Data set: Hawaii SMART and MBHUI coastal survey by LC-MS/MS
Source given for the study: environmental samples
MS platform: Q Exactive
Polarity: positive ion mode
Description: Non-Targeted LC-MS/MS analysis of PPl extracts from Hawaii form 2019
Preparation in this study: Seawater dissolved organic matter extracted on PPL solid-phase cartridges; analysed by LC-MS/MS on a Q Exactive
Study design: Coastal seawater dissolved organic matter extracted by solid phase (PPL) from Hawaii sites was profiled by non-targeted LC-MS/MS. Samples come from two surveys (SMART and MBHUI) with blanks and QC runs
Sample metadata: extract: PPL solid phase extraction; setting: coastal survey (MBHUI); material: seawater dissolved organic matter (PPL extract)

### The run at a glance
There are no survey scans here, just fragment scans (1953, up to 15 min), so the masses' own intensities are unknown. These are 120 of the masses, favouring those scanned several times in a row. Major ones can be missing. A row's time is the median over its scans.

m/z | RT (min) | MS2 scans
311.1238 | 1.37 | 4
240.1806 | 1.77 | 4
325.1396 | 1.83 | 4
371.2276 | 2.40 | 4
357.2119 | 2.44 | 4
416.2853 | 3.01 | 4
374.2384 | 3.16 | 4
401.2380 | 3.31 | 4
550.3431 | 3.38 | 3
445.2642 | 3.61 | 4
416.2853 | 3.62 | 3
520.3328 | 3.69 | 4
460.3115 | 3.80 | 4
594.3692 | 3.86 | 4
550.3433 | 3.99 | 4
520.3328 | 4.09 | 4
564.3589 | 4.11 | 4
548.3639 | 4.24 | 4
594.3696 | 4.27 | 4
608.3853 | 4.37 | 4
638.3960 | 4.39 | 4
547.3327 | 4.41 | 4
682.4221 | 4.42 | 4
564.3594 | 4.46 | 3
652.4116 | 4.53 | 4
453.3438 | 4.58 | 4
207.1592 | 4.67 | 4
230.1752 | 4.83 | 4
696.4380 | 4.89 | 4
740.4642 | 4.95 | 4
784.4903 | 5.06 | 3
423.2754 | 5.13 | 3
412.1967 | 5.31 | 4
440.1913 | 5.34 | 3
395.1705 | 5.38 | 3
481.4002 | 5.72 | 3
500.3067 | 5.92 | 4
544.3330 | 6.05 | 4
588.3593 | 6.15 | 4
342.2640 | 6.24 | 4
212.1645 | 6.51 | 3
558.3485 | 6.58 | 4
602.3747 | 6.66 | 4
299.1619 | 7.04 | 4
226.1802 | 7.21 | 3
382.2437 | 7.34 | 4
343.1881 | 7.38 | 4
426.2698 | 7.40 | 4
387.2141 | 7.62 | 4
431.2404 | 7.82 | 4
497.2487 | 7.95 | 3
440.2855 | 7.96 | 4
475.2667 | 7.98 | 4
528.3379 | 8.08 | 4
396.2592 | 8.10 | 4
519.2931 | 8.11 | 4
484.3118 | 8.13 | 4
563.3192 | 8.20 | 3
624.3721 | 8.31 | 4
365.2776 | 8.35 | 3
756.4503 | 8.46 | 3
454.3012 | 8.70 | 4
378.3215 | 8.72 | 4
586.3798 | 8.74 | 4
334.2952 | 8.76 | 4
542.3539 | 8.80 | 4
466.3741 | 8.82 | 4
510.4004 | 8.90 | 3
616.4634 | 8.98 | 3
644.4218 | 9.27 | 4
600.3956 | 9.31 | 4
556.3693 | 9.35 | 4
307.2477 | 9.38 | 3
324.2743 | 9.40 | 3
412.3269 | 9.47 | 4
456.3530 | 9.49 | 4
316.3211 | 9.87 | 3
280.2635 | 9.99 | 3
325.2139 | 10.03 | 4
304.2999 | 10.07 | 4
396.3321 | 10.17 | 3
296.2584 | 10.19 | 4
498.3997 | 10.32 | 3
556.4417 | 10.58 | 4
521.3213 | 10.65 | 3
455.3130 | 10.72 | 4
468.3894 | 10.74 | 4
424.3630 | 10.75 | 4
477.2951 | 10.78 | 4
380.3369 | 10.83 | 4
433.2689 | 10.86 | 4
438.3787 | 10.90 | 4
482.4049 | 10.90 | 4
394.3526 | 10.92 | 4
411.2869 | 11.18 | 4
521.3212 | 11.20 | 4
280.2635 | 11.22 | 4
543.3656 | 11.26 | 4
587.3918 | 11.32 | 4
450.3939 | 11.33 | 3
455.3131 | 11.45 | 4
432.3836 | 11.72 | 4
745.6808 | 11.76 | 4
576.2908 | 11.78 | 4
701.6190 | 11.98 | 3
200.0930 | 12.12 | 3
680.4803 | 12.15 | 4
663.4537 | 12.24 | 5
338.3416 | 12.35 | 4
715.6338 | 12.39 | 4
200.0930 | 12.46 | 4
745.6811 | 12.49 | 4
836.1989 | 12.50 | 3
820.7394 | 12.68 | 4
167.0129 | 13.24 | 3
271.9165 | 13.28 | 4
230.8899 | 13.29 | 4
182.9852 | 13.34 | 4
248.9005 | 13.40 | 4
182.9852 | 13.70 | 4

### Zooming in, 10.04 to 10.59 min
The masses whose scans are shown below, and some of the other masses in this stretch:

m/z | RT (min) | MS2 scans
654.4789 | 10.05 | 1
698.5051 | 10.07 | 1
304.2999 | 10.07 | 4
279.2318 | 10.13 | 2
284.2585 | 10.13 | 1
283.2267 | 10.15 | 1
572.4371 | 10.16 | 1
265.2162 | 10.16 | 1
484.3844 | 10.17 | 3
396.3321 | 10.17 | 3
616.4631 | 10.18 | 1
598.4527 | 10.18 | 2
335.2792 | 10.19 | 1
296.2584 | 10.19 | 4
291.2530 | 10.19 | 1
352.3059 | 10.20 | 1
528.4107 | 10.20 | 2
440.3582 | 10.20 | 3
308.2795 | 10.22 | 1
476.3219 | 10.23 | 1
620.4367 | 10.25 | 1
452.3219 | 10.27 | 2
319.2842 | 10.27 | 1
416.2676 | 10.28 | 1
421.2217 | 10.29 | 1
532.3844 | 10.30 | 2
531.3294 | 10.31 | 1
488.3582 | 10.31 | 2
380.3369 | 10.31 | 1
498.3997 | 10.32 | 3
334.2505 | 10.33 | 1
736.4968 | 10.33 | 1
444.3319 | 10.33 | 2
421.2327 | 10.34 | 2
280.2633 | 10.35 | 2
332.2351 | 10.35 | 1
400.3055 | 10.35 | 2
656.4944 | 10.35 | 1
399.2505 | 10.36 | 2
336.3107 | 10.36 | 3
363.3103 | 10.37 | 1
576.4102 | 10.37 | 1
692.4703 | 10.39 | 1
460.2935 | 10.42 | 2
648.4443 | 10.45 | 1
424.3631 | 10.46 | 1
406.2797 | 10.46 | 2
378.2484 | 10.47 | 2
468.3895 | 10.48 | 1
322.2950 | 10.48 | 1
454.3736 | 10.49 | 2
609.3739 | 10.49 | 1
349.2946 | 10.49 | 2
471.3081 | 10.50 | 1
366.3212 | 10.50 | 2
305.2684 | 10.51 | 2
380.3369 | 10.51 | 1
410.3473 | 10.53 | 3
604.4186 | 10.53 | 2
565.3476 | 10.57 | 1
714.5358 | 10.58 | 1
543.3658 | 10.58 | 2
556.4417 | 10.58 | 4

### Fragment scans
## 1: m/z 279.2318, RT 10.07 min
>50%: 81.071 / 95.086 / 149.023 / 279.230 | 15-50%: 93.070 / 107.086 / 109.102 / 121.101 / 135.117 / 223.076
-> Fragments with one fitting formula: 135.117 C10H15+, 121.101 C9H13+, 109.102 C8H13+, 107.086 C8H11+, 95.086 C7H11+, 93.070 C7H9+, 81.071 C6H9+.

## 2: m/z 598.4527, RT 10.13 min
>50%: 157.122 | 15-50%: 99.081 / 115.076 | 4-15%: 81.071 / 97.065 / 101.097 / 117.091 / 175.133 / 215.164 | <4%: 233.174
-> C30H64NO10+; most likely C30H60O10 as [M+NH4]+. No structure assigned. Estimated probability 0.91.
Chance of each structure for C30H60O10 [M+NH4]+: C=CCOCC(C)OCC(C)OCC(C)OCC(C)OCC(C)OCC(C)OCC(C)OCC(C)OCC(C)O (in silico) 0.16 | C=CCOC(C)COC(C)COC(C)COC(C)COC(C)COC(C)COC(C)COC(C)COC(C)CO (in silico) 0.04 | 1,5,9,13,17,21,25,29,33,37-decaoxacyclotetracontane, C1COCCCOCCCOCCCOCCCOCCCOCCCOCCCOCCCOCCCOC1 0.03 | something else 0.77
Peak assignments: 215.164 = C12H23O3+ | 175.133 = C9H19O3+ | 157.122 = C9H17O2+ | 117.091 = C6H13O2+ | 115.076 = C6H11O2+ | 101.097 = C6H13O+ | 99.081 = C6H11O+ | 97.065 = C6H9O+ | 81.071 = C6H9+

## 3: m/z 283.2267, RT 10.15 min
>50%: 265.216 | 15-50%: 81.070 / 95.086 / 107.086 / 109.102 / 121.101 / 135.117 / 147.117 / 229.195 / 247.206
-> Level 3: related to FA 18:2;O, with -CH2 (-14.0157 Da). Likely C17H30O3, observed as [M+H]+. Probably one CH2 fewer (demethylated form or lower homolog); the site is not known. The link is tentative.
Peak assignments: 265.216 = C17H29O2+ loss of H2O | 247.206 = C17H27O+ loss of 2 H2O | 229.195 = C17H25+ loss of 3 H2O | 147.117 = C11H15+ | 135.117 = C10H15+ | 121.101 = C9H13+ | 109.102 = C8H13+ | 107.086 = C8H11+ | 95.086 = C7H11+ | 81.070 = C6H9+

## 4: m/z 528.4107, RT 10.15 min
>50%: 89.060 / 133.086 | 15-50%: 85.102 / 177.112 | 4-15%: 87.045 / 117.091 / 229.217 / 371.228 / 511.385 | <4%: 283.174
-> C26H58NO9+; most likely C26H54O9 as [M+NH4]+. No structure assigned. Estimated probability 1.00.
Chance of each structure for C26H54O9 [M+NH4]+: CCCCCCCCCCOCCOCCOCCOCCOCCOCCOCCOCCO 0.46 | CC(C)CCCCCCCOCCOCCOCCOCCOCCOCCOCCOCCO 0.05 | something else 0.49
Peak assignments: 511.385 = C26H55O9+ loss of NH3 | 371.228 = C16H35O9+ | 229.217 = C14H29O2+ | 177.112 = C8H17O4+ | 117.091 = C6H13O2+ | 89.060 = C4H9O2+ | 87.045 = C4H7O2+ | 85.102 = C6H13+

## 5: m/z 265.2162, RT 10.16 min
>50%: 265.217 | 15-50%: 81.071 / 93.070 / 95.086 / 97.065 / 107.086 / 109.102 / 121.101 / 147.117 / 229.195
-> Comes out with scan 3, and together they fit one molecule, C17H30O3, as [M+H]+ there and [M+H-H2O]+ here. The ion is then C17H29O2+.
Peak assignments: 265.217 = C17H29O2+ precursor | 229.195 = C17H25+ loss of 2 H2O | 147.117 = C11H15+ | 121.101 = C9H13+ | 109.102 = C8H13+ | 107.086 = C8H11+ | 97.065 = C6H9O+ | 95.086 = C7H11+ | 93.070 = C7H9+ | 81.071 = C6H9+

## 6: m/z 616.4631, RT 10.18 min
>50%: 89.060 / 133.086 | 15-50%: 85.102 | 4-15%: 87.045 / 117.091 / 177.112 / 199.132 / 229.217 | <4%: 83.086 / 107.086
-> [M+NH4]+ of C30H62O11; a weak lead is CCCCCCCCCCOCCOCCOCCOCCOCCOCCOCCOCCOCCOCCO or something close to it. Estimated probability 0.51.
Chance of each structure for C30H62O11 [M+NH4]+: CCCCCCCCCCOCCOCCOCCOCCOCCOCCOCCOCCOCCOCCO 0.35 | something else 0.65
Peak assignments: 229.217 = C14H29O2+ | 177.112 = C8H17O4+ | 117.091 = C6H13O2+ | 89.060 = C4H9O2+ | 87.045 = C4H7O2+ | 85.102 = C6H13+

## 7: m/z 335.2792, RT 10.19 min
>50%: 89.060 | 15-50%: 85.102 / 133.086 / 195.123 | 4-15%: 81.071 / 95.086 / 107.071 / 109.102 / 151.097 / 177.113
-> C18H39O5+; most likely C18H38O5 as [M+H]+. No structure assigned. Estimated probability 0.98.
Peak assignments: 195.123 = C8H19O5+ | 151.097 = C6H15O4+ | 109.102 = C8H13+ | 107.071 = C4H11O3+ | 95.086 = C7H11+ | 85.102 = C6H13+ | 81.071 = C6H9+

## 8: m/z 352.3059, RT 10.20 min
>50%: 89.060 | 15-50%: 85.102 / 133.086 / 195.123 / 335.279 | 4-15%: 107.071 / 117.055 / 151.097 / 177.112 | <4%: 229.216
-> Appears at about the same time as scan 7, and together they fit one molecule, C18H38O5, as [M+H]+ there and [M+NH4]+ here. That would make the ion C18H42NO5+.
Chance of each structure for C18H38O5 [M+NH4]+: 2-[2-[2-(2-decoxyethoxy)ethoxy]ethoxy]ethanol, CCCCCCCCCCOCCOCCOCCOCCO 0.37 | 2-[2-[2-[2-(8-methylnonoxy)ethoxy]ethoxy]ethoxy]ethanol, CC(C)CCCCCCCOCCOCCOCCOCCO 0.05 | something else 0.58
Peak assignments: 335.279 = C18H39O5+ loss of NH3 | 195.123 = C8H19O5+ | 151.097 = C6H15O4+ | 117.055 = C5H9O3+ | 107.071 = C4H11O3+ | 85.102 = C6H13+

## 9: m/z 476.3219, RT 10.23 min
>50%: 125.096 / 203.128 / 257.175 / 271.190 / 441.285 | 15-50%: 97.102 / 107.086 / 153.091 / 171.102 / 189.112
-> C24H46NO8+; most likely C24H42O8 as [M+NH4]+. No structure assigned. Estimated probability 0.94.
Chance of each structure for C24H42O8 [M+NH4]+: CC(C)(COC(=O)CCCCCCCCC(=O)O)COC(=O)CCCCCCCC(=O)O (in silico) 0.17 | 10-[4-(9-carboxynonanoyloxy)butoxy]-10-oxodecanoic acid, O=C(O)CCCCCCCCC(=O)OCCCCOC(=O)CCCCCCCCC(=O)O 0.04 | something else 0.79
Peak assignments: 441.285 = C24H41O7+ loss of H2O + NH3 | 271.190 = C15H27O4+ | 257.175 = C14H25O4+ | 203.128 = C10H19O4+ | 189.112 = C9H17O4+ | 171.102 = C9H15O3+ | 153.091 = C9H13O2+ | 125.096 = C8H13O+ | 107.086 = C8H11+ | 97.102 = C7H13+

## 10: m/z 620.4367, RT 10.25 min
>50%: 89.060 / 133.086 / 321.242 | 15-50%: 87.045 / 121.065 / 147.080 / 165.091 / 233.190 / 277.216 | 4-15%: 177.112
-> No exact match. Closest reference: Nonoxynol-9, CCCCCCCCCc1ccc(OCCOCCOCCOCCOCCOCCOCCOCCOCCO)cc1 ([M+NH4]+ 634.4525), shifted by -14.0157 (-CH2). That gives C32H58O10 ([M+NH4]+). Likely change: one CH2 fewer (demethylated form or lower homolog). The link is tentative.
Peak assignments: 321.242 = C20H33O3+ | 277.216 = C18H29O2+ | 233.190 = C16H25O+ | 177.112 = C8H17O4+ | 165.091 = C10H13O2+ | 147.080 = C10H11O+ | 121.065 = C8H9O+ | 89.060 = C4H9O2+ | 87.045 = C4H7O2+

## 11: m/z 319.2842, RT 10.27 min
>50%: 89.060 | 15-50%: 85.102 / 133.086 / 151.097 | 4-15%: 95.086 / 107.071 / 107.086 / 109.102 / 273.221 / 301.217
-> [M+H]+ of C18H38O4; probably Triethylene Glycol Monododecyl Ether, CCCCCCCCCCCCOCCOCCOCCO or a near isomer. Estimated probability 0.76.
Peak assignments: 151.097 = C6H15O4+ | 109.102 = C8H13+ | 107.086 = C8H11+ | 107.071 = C4H11O3+ | 95.086 = C7H11+ | 85.102 = C6H13+

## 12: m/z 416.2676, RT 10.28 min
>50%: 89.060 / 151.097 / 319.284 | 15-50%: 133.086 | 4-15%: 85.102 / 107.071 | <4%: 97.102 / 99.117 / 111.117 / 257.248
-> [M+NH4]+ of C18H38O7S; probably 2-[2-(2-dodecoxyethoxy)ethoxy]ethyl hydrogen sulfate, CCCCCCCCCCCCOCCOCCOCCOS(=O)(=O)O or a near isomer. Estimated probability 0.70.
Peak assignments: 319.284 = C18H39O4+ loss of H3NO3S | 151.097 = C6H15O4+ | 107.071 = C4H11O3+ | 89.060 = C4H9O2+ | 85.102 = C6H13+

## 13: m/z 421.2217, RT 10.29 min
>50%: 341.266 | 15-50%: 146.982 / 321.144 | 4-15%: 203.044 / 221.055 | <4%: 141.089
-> Elutes with scan 12, and the two masses fit one molecule, C18H38O7S, as [M+NH4]+ there and [M+Na]+ here. [M+Na]+ of C18H38O7S; a weak lead is 2-[2-(2-dodecoxyethoxy)ethoxy]ethyl hydrogen sulfate, CCCCCCCCCCCCOCCOCCOCCOS(=O)(=O)O or something close to it. Estimated probability 0.69.
Peak assignments: 341.266 = C18H38NaO4+ loss of SO3

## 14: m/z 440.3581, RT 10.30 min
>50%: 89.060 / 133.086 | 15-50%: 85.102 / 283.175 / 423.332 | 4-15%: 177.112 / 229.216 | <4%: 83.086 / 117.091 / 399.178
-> C22H50NO7+; most likely C22H46O7 as [M+NH4]+. No structure assigned. Estimated probability 0.99. Likely class: Organooxygen compounds.
Chance of each structure for C22H46O7 [M+NH4]+: CCCCCCCCCCOCCOCCOCCOCCOCCOCCO 0.45 | CC(C)CCCCCCCOCCOCCOCCOCCOCCOCCO 0.06 | something else 0.49
Peak assignments: 229.216 = C14H29O2+ | 177.112 = C8H17O4+ | 89.060 = C4H9O2+ | 85.102 = C6H13+

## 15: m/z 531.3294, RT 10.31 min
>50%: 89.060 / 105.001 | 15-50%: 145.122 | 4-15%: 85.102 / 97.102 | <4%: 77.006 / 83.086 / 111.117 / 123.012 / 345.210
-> [M+H]+ of C24H51O10P; best candidate, uncertain: tris[2-(2-butoxyethoxy)ethyl] phosphate, CCCCOCCOCCOP(=O)(OCCOCCOCCCC)OCCOCCOCCCC. Estimated probability 0.60.
Chance of each structure for C24H51O10P [M+H]+: tris[2-(2-butoxyethoxy)ethyl] phosphate, CCCCOCCOCCOP(=O)(OCCOCCOCCCC)OCCOCCOCCCC 0.60 | CC(C)COCCOCCOP(=O)(OCCOCCOCC(C)C)OCCOCCOCC(C)C (in silico) 0.03 | something else 0.37
Peak assignments: 145.122 = C8H17O2+ | 97.102 = C7H13+ | 89.060 = C4H9O2+ | 85.102 = C6H13+

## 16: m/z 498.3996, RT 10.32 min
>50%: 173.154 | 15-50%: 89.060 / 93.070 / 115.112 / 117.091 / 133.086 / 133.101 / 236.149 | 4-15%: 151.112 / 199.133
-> Composition C25H56NO8+; not identified further. Estimated probability 0.96.
Peak assignments: 236.149 = C10H22NO5+ | 199.133 = C11H19O3+ | 173.154 = C10H21O2+ | 151.112 = C10H15O+ | 117.091 = C6H13O2+ | 115.112 = C7H15O+ | 93.070 = C7H9+ | 89.060 = C4H9O2+

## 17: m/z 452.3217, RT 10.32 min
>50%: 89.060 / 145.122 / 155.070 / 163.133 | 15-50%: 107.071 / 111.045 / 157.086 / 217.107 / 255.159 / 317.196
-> [M+NH4]+ of C22H42O8, probably Bis[2-(2-butoxyethoxy)ethyl] hexandioate, CCCCOCCOCCOC(=O)CCCCC(=O)OCCOCCOCCCC. Estimated probability 0.76.
Chance of each structure for C22H42O8 [M+NH4]+: Bis[2-(2-butoxyethoxy)ethyl] hexandioate, CCCCOCCOCCOC(=O)CCCCC(=O)OCCOCCOCCCC 0.76 | something else 0.24
Peak assignments: 217.107 = C10H17O5+ | 163.133 = C8H19O3+ | 157.086 = C8H13O3+ | 155.070 = C8H11O3+ | 145.122 = C8H17O2+ | 111.045 = C6H7O2+ | 107.071 = C4H11O3+ | 89.060 = C4H9O2+

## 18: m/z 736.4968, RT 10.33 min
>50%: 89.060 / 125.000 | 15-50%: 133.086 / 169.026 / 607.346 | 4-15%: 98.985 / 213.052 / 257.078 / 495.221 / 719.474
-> Fragments with one fitting formula: 89.060 C4H9O2+. Possible markers: 89.060 (polyethylene glycol unit). Formula candidates: C39H71NNaO10+, score 0.27.

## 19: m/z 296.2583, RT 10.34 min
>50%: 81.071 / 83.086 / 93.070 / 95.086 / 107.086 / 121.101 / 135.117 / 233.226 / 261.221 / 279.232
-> Composition C18H34NO2+; not identified further. Estimated probability 0.98.
Peak assignments: 279.232 = C18H31O2+ loss of NH3 | 261.221 = C18H29O+ loss of H2O + NH3 | 233.226 = C17H29+ loss of CH5NO2 | 135.117 = C10H15+ | 121.101 = C9H13+ | 107.086 = C8H11+ | 95.086 = C7H11+ | 93.070 = C7H9+ | 83.086 = C6H11+ | 81.071 = C6H9+

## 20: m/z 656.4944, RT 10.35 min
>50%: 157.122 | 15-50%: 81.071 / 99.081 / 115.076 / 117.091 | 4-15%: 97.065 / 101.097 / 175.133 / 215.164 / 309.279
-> C33H70NO11+; most likely C33H66O11 as [M+NH4]+. No structure assigned. Estimated probability 0.86. Likely class: Organooxygen compounds.
Chance of each structure for C33H66O11 [M+NH4]+: C=CCOCC(C)OCC(C)OCC(C)OCC(C)OCC(C)OCC(C)OCC(C)OCC(C)OCC(C)OCC(C)O (in silico) 0.15 | C=CCOC(C)COC(C)COC(C)COC(C)COC(C)COC(C)COC(C)COC(C)COC(C)COC(C)CO (in silico) 0.05 | something else 0.80
Peak assignments: 215.164 = C12H23O3+ | 175.133 = C9H19O3+ | 157.122 = C9H17O2+ | 117.091 = C6H13O2+ | 115.076 = C6H11O2+ | 101.097 = C6H13O+ | 99.081 = C6H11O+ | 97.065 = C6H9O+ | 81.071 = C6H9+

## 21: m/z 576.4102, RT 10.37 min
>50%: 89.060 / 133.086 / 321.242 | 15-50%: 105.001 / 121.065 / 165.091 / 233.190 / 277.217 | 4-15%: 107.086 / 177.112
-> Composition C30H58NO9+; not identified further. Estimated probability 1.00.
Peak assignments: 277.217 = C18H29O2+ | 233.190 = C16H25O+ | 177.112 = C8H17O4+ | 165.091 = C10H13O2+ | 121.065 = C8H9O+ | 107.086 = C8H11+ | 89.060 = C4H9O2+

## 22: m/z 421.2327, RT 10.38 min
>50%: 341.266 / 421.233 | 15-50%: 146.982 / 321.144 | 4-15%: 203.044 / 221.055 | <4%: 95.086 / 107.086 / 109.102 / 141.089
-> [M+Na]+ of C18H39O7P, probably Tri(butoxyethyl)phosphate, CCCCOCCOP(=O)(OCCOCCCC)OCCOCCCC. Estimated probability 0.88.
Chance of each structure for C18H39O7P [M+Na]+: Tri(butoxyethyl)phosphate, CCCCOCCOP(=O)(OCCOCCCC)OCCOCCCC 0.88 | something else 0.12
Peak assignments: 421.233 = C18H39NaO7P+ precursor | 341.266 = C18H38NaO4+ loss of HPO3 | 321.144 = C12H27NaO6P+ | 221.055 = C6H15NaO5P+ | 203.044 = C6H13NaO4P+ | 146.982 = C2H5NaO4P+

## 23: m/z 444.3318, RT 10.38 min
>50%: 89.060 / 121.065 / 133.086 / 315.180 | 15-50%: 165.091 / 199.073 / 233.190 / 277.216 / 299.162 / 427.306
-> [M+NH4]+ of C24H42O6; a weak lead is CC(C)(C)CC(C)(C)c1ccc(OCCOCCOCCOCCOCCO)cc1 or something close to it. Estimated probability 0.52.
Chance of each structure for C24H42O6 [M+NH4]+: CC(C)(C)CC(C)(C)c1ccc(OCCOCCOCCOCCOCCO)cc1 0.35 | something else 0.65
Peak assignments: 427.306 = C24H43O6+ loss of NH3 | 315.180 = C16H27O6+ | 233.190 = C16H25O+ | 165.091 = C10H13O2+ | 121.065 = C8H9O+

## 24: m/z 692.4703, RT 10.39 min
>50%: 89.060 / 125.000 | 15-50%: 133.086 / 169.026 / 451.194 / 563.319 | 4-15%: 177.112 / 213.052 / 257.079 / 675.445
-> Losses from the precursor: NH3 to 675.445. Fragments with one fitting formula: 89.060 C4H9O2+. Possible markers: 89.060 (polyethylene glycol unit). Formula candidates: C37H67NNaO9+, score 0.21.

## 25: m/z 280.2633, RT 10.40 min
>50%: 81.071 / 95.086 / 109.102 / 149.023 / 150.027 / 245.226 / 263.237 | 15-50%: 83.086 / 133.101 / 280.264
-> Likely the lipid FA 18:2 amide (C18H33NO, [M+H]+). Estimated probability 0.78.
Peak assignments: 280.264 = C18H34NO+ precursor | 263.237 = C18H31O+ loss of NH3 | 245.226 = C18H29+ loss of H2O + NH3 | 109.102 = C8H13+ | 95.086 = C7H11+ | 83.086 = C6H11+ | 81.071 = C6H9+

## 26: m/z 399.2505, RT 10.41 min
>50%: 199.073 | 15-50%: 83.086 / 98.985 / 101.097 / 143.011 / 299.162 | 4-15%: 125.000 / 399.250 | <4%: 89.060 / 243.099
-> Elutes with scan 22, and together they fit one molecule, C18H39O7P, as [M+Na]+ there and [M+H]+ here. Neutral formula C18H39O7P ([M+H]+); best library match Tri(butoxyethyl)phosphate, SMILES CCCCOCCOP(=O)(OCCOCCCC)OCCOCCCC.
Peak assignments: 399.250 = C18H40O7P+ precursor | 299.162 = C12H28O6P+ | 199.073 = C6H16O5P+ | 143.011 = C2H8O5P+ | 125.000 = C2H6O4P+ | 101.097 = C6H13O+ | 98.985 = H4O4P+ | 83.086 = C6H11+

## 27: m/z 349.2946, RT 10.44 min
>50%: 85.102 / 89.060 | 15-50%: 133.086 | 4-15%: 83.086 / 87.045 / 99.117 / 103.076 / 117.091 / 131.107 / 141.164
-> Composition C19H41O5+; not identified further. Estimated probability 1.00.
Peak assignments: 141.164 = C10H21+ | 131.107 = C7H15O2+ | 117.091 = C6H13O2+ | 103.076 = C5H11O2+ | 99.117 = C7H15+ | 87.045 = C4H7O2+ | 85.102 = C6H13+ | 83.086 = C6H11+

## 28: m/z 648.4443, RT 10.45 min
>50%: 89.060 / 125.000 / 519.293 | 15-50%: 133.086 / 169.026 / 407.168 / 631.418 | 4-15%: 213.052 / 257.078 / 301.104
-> Fragments with one fitting formula: 89.060 C4H9O2+. Possible markers: 89.060 (polyethylene glycol unit).

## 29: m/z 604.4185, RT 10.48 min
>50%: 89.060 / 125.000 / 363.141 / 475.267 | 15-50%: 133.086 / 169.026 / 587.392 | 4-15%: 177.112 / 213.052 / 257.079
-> Fragments with one fitting formula: 89.060 C4H9O2+. Possible markers: 89.060 (polyethylene glycol unit). Formula candidates: C33H59NNaO7+, score 0.37.

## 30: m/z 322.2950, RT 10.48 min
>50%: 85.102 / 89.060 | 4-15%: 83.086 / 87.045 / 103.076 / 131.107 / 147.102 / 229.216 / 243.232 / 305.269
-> C17H40NO4+; most likely C17H36O4 as [M+NH4]+. No structure assigned. Estimated probability 0.99.
Chance of each structure for C17H36O4 [M+NH4]+: CCCCCCCCCCOCCOCCOCC(C)O (in silico) 0.16 | something else 0.84
Peak assignments: 305.269 = C17H37O4+ loss of NH3 | 243.232 = C15H31O2+ | 229.216 = C14H29O2+ | 147.102 = C7H15O3+ | 131.107 = C7H15O2+ | 103.076 = C5H11O2+ | 87.045 = C4H7O2+ | 85.102 = C6H13+ | 83.086 = C6H11+

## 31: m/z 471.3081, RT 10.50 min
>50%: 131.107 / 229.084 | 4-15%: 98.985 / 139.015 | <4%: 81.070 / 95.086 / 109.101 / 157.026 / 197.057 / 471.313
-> Composition C22H48O8P+; not identified further. Estimated probability 0.98.
Peak assignments: 471.313 = C22H48O8P+ precursor | 229.084 = C7H18O6P+ | 139.015 = C3H8O4P+ | 131.107 = C7H15O2+ | 98.985 = H4O4P+

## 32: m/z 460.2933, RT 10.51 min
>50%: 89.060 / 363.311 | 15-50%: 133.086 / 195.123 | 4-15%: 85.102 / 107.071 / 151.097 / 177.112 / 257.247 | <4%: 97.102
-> [M+NH4]+ of C20H42O8S; probably CCCCCCCCCCCCOCCOCCOCCOCCOS(=O)(=O)O or a near isomer. Estimated probability 0.75.
Peak assignments: 363.311 = C20H43O5+ loss of H3NO3S | 195.123 = C8H19O5+ | 177.112 = C8H17O4+ | 151.097 = C6H15O4+ | 107.071 = C4H11O3+ | 89.060 = C4H9O2+ | 85.102 = C6H13+

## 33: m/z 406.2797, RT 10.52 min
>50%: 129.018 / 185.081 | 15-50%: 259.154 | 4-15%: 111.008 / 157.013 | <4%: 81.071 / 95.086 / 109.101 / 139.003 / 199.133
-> C20H40NO7+; most likely C20H36O7 as [M+NH4]+. No structure assigned. Estimated probability 0.99.
Chance of each structure for C20H36O7 [M+NH4]+: CCCCCCOC(=O)C(O)(CC(=O)OCCCC)CC(=O)OCCCC 0.28 | CCCCCCOC(=O)CC(O)(CC(=O)OCCCC)C(=O)OCCCC (in silico) 0.15 | tributyl 2-ethoxypropane-1,2,3-tricarboxylate, CCCCOC(=O)CC(CC(=O)OCCCC)(OCC)C(=O)OCCCC 0.04 | something else 0.53
Peak assignments: 259.154 = C13H23O5+ | 185.081 = C9H13O4+ | 157.013 = C6H5O5+ | 129.018 = C5H5O4+ | 111.008 = C5H3O3+

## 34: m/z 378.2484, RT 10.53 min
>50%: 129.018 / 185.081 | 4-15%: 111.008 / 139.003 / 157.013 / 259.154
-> Tributyl citrate, C18H32O7, [M+NH4]+, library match (level 2). SMILES CCCCOC(=O)CC(O)(CC(=O)OCCCC)C(=O)OCCCC Isomers are not excluded.
Peak assignments: 259.154 = C13H23O5+ | 185.081 = C9H13O4+ | 157.013 = C6H5O5+ | 129.018 = C5H5O4+ | 111.008 = C5H3O3+

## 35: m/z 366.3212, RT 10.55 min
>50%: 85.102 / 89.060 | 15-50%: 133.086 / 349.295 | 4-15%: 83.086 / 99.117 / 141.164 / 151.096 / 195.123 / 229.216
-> C19H44NO5+; most likely C19H40O5 as [M+NH4]+. No structure assigned. Estimated probability 0.99.
Peak assignments: 349.295 = C19H41O5+ loss of NH3 | 195.123 = C8H19O5+ | 151.096 = C6H15O4+ | 141.164 = C10H21+ | 99.117 = C7H15+ | 85.102 = C6H13+ | 83.086 = C6H11+

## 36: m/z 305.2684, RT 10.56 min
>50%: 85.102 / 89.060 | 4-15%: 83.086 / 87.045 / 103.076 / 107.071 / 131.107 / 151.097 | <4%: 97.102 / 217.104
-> Appears at about the same time as scan 30, and together they fit one molecule, C17H36O4, as [M+NH4]+ there and [M+H]+ here. So this ion is probably C17H37O4+.
Chance of each structure for C17H36O4 [M+H]+: CCCCCCCCCCOCCOCCOCC(C)O (in silico) 0.17 | CCCCCCCCCCOCCOCCOCCCO (in silico) 0.03 | something else 0.80
Peak assignments: 151.097 = C6H15O4+ | 131.107 = C7H15O2+ | 107.071 = C4H11O3+ | 103.076 = C5H11O2+ | 87.045 = C4H7O2+ | 85.102 = C6H13+ | 83.086 = C6H11+

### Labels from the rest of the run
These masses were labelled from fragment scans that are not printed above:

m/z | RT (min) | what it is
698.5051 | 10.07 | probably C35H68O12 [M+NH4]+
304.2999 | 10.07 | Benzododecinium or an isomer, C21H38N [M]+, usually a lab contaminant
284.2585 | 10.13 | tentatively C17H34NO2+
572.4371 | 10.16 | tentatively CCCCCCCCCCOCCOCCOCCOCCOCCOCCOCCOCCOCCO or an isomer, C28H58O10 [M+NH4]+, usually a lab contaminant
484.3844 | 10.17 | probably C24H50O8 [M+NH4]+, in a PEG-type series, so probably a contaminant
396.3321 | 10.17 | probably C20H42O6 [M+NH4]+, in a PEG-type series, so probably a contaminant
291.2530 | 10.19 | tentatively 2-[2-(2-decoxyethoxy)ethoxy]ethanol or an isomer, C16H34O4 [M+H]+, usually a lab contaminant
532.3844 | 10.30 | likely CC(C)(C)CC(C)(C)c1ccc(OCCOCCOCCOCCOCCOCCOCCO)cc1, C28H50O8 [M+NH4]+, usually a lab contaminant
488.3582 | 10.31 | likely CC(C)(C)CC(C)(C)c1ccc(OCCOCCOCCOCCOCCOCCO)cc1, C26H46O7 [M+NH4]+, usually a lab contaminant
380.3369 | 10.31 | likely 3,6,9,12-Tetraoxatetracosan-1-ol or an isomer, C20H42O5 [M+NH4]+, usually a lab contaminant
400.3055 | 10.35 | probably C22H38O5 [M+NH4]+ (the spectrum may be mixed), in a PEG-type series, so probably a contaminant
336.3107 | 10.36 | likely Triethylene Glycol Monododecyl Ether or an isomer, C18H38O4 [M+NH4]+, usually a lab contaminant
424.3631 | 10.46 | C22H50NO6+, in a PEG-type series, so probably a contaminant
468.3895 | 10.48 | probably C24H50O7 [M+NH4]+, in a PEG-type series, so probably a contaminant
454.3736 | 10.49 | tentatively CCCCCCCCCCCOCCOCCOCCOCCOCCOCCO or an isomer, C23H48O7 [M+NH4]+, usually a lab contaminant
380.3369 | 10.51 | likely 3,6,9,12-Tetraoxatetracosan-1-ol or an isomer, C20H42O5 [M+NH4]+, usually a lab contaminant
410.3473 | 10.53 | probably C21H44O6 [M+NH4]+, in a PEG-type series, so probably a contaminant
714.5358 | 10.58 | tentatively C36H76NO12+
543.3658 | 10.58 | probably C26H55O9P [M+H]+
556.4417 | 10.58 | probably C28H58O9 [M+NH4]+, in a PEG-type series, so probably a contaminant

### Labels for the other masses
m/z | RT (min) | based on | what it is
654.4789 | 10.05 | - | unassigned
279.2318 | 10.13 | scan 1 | unassigned
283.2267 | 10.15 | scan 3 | probably C17H30O3 [M+H]+
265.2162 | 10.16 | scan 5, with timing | probably [M+H-H2O]+ of the molecule that gives 283.2267 (C17H30O3)
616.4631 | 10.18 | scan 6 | tentatively CCCCCCCCCCOCCOCCOCCOCCOCCOCCOCCOCCOCCOCCO or an isomer, C30H62O11 [M+NH4]+, usually a lab contaminant
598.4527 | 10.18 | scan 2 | probably C30H60O10 [M+NH4]+
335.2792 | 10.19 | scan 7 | probably C18H38O5 [M+H]+
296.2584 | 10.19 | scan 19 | C18H34NO2+
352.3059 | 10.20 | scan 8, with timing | probably [M+NH4]+ of the molecule that gives 335.2792 (C18H38O5)
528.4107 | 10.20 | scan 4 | probably C26H54O9 [M+NH4]+, in a PEG-type series, so probably a contaminant
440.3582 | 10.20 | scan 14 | probably C22H46O7 [M+NH4]+, in a PEG-type series, so probably a contaminant
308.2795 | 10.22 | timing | probably [M+NH4]+ of the molecule that gives 291.2530 (tentatively 2-[2-(2-decoxyethoxy)ethoxy]ethanol or an isomer), usually a lab contaminant
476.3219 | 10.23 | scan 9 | probably C24H42O8 [M+NH4]+
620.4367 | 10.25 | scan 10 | probably C32H58O10 [M+NH4]+, in a PEG-type series, so probably a contaminant
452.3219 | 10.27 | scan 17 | likely Bis[2-(2-butoxyethoxy)ethyl] hexandioate, C22H42O8 [M+NH4]+, usually a lab contaminant
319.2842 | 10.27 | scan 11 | likely Triethylene Glycol Monododecyl Ether or an isomer, C18H38O4 [M+H]+, usually a lab contaminant
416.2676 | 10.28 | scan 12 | likely 2-[2-(2-dodecoxyethoxy)ethoxy]ethyl hydrogen sulfate or an isomer, C18H38O7S [M+NH4]+, usually a lab contaminant
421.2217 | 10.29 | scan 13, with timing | probably [M+Na]+ of the molecule that gives 416.2676 (C18H38O7S), usually a lab contaminant
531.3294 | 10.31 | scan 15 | tentatively tris[2-(2-butoxyethoxy)ethyl] phosphate, C24H51O10P [M+H]+, usually a lab contaminant
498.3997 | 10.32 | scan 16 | C25H56NO8+, in a PEG-type series, so probably a contaminant
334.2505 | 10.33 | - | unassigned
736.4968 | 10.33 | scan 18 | unassigned
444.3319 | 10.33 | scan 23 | tentatively CC(C)(C)CC(C)(C)c1ccc(OCCOCCOCCOCCOCCO)cc1 or an isomer, C24H42O6 [M+NH4]+, usually a lab contaminant
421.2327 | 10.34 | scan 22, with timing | probably [M+Na]+ of the molecule that gives 399.2505 (putatively Tri(butoxyethyl)phosphate), usually a lab contaminant
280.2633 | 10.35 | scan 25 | likely FA 18:2 amide, C18H33NO [M+H]+
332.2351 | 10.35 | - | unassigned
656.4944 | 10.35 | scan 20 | probably C33H66O11 [M+NH4]+
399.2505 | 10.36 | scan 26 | putatively Tri(butoxyethyl)phosphate, C18H39O7P [M+H]+, usually a lab contaminant
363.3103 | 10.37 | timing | probably [M+H]+ of the molecule that gives 380.3369 (likely 3,6,9,12-Tetraoxatetracosan-1-ol or an isomer), usually a lab contaminant
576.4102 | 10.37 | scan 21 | C30H58NO9+, in a PEG-type series, so probably a contaminant
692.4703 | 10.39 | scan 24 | unassigned
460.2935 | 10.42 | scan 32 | likely CCCCCCCCCCCCOCCOCCOCCOCCOS(=O)(=O)O or an isomer, C20H42O8S [M+NH4]+, usually a lab contaminant
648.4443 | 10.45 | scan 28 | unassigned
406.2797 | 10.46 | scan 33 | probably C20H36O7 [M+NH4]+
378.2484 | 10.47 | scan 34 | putatively Tributyl citrate, C18H32O7 [M+NH4]+, usually a lab contaminant
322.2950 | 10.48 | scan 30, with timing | probably [M+NH4]+ of the molecule that gives 305.2684 (C17H36O4)
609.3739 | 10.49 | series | probably an ethoxylated polymer, one of a series 44.026 Da apart in neutral mass
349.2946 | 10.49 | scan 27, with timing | probably [M+H]+ of the molecule that gives 366.3212 (C19H40O5), in a PEG-type series, so probably a contaminant
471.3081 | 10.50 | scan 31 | C22H48O8P+
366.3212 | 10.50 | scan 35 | probably C19H40O5 [M+NH4]+, in a PEG-type series, so probably a contaminant
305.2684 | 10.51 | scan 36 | probably C17H36O4 [M+H]+
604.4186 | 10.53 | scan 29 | unassigned
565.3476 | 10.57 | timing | probably [M+Na]+ of the molecule that gives 543.3658 (C26H55O9P)

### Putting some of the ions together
- At 10.15 min, 2 masses probably come from one molecule, C17H30O3: 283.2267 [M+H]+ and 265.2162 [M+H-H2O]+.
- At 10.19 min, 2 masses probably come from one molecule, C18H38O5: 335.2792 [M+H]+ and 352.3059 [M+NH4]+.
- At 10.19 min, 2 masses probably come from one molecule, tentatively 2-[2-(2-decoxyethoxy)ethoxy]ethanol or an isomer (C16H34O4), usually a lab contaminant: 291.2530 [M+H]+ and 308.2795 [M+NH4]+.
- At 10.28 min, 2 masses probably come from one molecule, likely 2-[2-(2-dodecoxyethoxy)ethoxy]ethyl hydrogen sulfate or an isomer (C18H38O7S), usually a lab contaminant: 416.2676 [M+NH4]+ and 421.2217 [M+Na]+.
- At 10.31 min, 2 masses probably come from one molecule, likely 3,6,9,12-Tetraoxatetracosan-1-ol or an isomer (C20H42O5), usually a lab contaminant: 380.3369 [M+NH4]+ and 363.3103 [M+H]+.
- At 10.36 min, 2 masses probably come from one molecule, putatively Tri(butoxyethyl)phosphate (C18H39O7P), usually a lab contaminant: 399.2505 [M+H]+ and 421.2327 [M+Na]+.
- At 10.50 min, 2 masses probably come from one molecule, C19H40O5, in a PEG-type series, so probably a contaminant: 366.3212 [M+NH4]+ and 349.2946 [M+H]+.
- At 10.51 min, 2 masses probably come from one molecule, C17H36O4: 305.2684 [M+H]+ and 322.2950 [M+NH4]+.
- At 10.58 min, 2 masses probably come from one molecule, C26H55O9P: 543.3658 [M+H]+ and 565.3476 [M+Na]+.